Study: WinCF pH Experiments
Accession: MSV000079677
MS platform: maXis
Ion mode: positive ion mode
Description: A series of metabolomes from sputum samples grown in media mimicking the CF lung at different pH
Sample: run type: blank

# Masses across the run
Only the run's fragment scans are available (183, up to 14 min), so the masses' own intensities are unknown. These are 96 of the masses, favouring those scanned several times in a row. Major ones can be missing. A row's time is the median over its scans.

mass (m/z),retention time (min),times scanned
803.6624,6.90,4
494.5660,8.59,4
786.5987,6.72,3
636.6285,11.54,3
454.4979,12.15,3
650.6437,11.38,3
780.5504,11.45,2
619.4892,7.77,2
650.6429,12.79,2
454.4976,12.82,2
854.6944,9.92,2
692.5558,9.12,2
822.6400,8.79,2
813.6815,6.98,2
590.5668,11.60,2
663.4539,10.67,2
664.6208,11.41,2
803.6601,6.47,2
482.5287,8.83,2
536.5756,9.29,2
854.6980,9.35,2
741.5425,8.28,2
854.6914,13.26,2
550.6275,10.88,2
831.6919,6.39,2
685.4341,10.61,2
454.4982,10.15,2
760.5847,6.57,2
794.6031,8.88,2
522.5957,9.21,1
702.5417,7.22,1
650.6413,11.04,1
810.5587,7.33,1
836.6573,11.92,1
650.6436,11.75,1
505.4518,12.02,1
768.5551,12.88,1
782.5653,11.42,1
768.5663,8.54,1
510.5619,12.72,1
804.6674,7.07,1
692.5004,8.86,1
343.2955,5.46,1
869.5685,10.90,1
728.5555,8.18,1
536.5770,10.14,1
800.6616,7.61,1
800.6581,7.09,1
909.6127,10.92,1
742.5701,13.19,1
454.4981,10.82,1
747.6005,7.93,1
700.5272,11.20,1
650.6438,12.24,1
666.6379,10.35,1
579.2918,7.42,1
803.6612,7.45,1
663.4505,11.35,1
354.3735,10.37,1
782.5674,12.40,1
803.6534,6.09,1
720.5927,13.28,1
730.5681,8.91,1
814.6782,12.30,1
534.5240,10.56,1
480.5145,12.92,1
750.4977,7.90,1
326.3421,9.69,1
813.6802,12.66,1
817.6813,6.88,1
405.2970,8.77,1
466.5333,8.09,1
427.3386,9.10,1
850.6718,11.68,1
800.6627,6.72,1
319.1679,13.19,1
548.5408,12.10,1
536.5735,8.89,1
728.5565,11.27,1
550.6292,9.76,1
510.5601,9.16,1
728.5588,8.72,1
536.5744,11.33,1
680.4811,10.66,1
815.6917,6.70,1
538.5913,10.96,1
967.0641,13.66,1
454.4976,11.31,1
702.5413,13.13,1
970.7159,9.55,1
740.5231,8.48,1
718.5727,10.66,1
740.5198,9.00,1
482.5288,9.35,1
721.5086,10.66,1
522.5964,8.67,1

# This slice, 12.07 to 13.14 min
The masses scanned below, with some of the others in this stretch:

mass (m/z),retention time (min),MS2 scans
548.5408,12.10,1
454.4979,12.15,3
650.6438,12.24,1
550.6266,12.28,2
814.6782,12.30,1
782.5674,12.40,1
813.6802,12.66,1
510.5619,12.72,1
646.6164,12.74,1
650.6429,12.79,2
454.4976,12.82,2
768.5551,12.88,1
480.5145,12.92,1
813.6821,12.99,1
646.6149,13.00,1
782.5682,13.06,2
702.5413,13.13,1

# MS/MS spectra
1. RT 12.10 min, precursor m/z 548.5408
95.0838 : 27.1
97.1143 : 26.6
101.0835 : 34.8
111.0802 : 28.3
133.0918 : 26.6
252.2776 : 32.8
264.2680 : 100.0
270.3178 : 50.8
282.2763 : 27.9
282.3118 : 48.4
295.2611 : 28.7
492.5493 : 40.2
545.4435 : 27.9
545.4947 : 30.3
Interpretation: The fragments point to ceramide: Cer 18:1;O2/18:0, C36H71NO3, [M+H-H2O]+. Double-bond positions are not determined.
Annotated peaks:
492.5493 = C34H70N+
295.2611 = C19H35O2+
264.2680 = C18H34N+
111.0802 = C7H11O+

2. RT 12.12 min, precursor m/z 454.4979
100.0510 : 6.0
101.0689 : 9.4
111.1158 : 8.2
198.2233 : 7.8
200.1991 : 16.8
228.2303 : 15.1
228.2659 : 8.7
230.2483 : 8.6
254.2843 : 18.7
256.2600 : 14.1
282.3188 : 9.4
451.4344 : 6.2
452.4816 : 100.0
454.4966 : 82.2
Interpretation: Tentative composition C30H64NO+.

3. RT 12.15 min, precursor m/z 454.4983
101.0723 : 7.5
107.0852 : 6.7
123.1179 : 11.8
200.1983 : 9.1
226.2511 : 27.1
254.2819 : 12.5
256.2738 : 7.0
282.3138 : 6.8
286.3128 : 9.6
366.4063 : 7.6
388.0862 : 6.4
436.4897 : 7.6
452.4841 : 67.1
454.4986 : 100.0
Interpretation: Tentative composition C30H64NO+. This scan alone may not settle the call.

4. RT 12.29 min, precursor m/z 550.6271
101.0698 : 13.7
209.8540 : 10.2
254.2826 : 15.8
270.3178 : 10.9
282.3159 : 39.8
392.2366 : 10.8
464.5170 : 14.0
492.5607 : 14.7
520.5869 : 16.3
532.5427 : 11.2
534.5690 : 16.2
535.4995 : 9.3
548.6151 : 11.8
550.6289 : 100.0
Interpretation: Tentative composition C38H80N+.

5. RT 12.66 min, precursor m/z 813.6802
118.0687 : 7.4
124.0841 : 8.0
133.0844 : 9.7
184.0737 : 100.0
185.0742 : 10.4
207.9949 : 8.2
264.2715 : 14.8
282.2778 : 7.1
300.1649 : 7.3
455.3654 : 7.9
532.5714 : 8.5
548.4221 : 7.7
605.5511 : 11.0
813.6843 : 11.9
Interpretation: sphingomyelin; SM 42:2;O2; C47H93N2O6P; [M+H]+.
Annotated peaks:
813.6843 = C47H94N2O6P+ precursor
455.3654 = C27H52O3P+
282.2778 = C18H36NO+

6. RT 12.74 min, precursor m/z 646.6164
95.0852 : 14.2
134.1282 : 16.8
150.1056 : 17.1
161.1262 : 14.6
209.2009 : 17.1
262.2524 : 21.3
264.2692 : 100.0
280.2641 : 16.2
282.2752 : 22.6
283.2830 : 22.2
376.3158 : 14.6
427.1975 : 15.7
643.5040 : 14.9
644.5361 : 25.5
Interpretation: Ion formula C42H80NO3+; adduct and structure open. This scan alone may not settle the call. Some main peaks are unassigned, so the spectrum may be mixed.

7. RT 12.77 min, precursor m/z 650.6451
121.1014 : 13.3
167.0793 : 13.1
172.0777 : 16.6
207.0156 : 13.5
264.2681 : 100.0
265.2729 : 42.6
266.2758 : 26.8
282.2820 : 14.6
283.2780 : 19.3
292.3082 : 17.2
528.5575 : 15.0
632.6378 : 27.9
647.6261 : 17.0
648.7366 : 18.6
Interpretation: C42H84NO3+; most likely C42H83NO3 as [M+H]+. No structure assigned. Some main peaks are unassigned, so the spectrum may be mixed.

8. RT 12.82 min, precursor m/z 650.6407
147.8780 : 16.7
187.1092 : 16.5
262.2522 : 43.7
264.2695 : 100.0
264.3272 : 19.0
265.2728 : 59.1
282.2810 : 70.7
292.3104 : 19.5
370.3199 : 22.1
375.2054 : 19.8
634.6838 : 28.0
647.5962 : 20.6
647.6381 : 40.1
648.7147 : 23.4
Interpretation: Lipid: Cer 42:1;O2 (C42H83NO3, [M+H]+).
Annotated peaks:
264.2695 = C18H34N+
262.2522 = C18H32N+

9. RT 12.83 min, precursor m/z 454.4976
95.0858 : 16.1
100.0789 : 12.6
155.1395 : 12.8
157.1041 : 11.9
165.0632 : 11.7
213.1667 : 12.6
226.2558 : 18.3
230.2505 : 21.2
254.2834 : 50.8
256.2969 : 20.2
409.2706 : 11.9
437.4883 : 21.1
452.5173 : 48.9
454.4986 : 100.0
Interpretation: Tentative composition C30H64NO+. Some main peaks are unassigned, so the spectrum may be mixed.

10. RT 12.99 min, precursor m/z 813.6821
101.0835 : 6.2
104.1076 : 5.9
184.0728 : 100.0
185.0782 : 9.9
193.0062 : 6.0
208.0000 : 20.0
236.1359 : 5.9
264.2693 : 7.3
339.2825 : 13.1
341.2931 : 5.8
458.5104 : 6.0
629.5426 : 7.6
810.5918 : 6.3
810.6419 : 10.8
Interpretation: SM 42:2;O2, C47H93N2O6P, [M+H]+; sphingomyelin by its class-specific fragments.
Annotated peaks:
341.2931 = C23H37N2+
264.2693 = C18H34N+
208.0000 = C5H7NO6P+
104.1076 = C5H14NO+

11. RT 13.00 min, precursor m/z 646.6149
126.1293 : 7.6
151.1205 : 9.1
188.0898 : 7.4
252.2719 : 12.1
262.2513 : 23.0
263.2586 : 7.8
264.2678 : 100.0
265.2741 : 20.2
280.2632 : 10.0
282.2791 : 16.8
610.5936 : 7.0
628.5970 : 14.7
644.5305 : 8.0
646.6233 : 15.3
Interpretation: ceramide; Cer 18:1;O2/24:2; C42H79NO3; [M+H]+.
Annotated peaks:
610.5936 = C42H76NO+
282.2791 = C18H36NO+
280.2632 = C18H34NO+
264.2678 = C18H34N+
262.2513 = C18H32N+

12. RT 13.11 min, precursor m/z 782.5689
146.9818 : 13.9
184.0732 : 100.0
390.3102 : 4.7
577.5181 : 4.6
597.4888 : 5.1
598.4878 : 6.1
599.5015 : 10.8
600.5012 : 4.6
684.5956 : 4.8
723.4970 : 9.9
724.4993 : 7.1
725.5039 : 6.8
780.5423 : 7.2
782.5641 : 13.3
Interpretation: Ion formula C42H82NNaO8P+; adduct and structure open. Confidence 0.97.
Annotated peaks:
782.5641 = C42H82NNaO8P+ precursor
725.5039 = C39H75NaO8P+
723.4970 = C39H73NaO8P+
597.4888 = C39H65O4+
146.9818 = C2H5NaO4P+

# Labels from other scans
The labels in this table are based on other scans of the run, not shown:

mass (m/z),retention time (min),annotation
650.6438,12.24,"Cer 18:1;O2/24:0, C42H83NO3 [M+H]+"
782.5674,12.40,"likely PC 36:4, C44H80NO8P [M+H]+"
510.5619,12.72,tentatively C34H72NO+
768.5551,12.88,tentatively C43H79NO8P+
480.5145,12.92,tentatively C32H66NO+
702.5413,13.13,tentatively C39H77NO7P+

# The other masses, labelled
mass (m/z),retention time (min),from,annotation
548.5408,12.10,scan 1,"Cer 18:1;O2/18:0, C36H71NO3 [M+H-H2O]+"
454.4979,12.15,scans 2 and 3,tentatively C30H64NO+
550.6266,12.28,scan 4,tentatively C38H80N+
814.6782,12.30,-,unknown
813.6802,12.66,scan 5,"SM 42:2;O2, C47H93N2O6P [M+H]+"
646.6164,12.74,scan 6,probably C42H80NO3+ (the spectrum may be mixed)
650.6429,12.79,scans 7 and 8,"Cer 42:1;O2, C42H83NO3 [M+H]+"
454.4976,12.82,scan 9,tentatively C30H64NO+ (the spectrum may be mixed)
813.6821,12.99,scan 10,"SM 42:2;O2, C47H93N2O6P [M+H]+"
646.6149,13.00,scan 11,"Cer 18:1;O2/24:2, C42H79NO3 [M+H]+"
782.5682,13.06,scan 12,C42H82NNaO8P+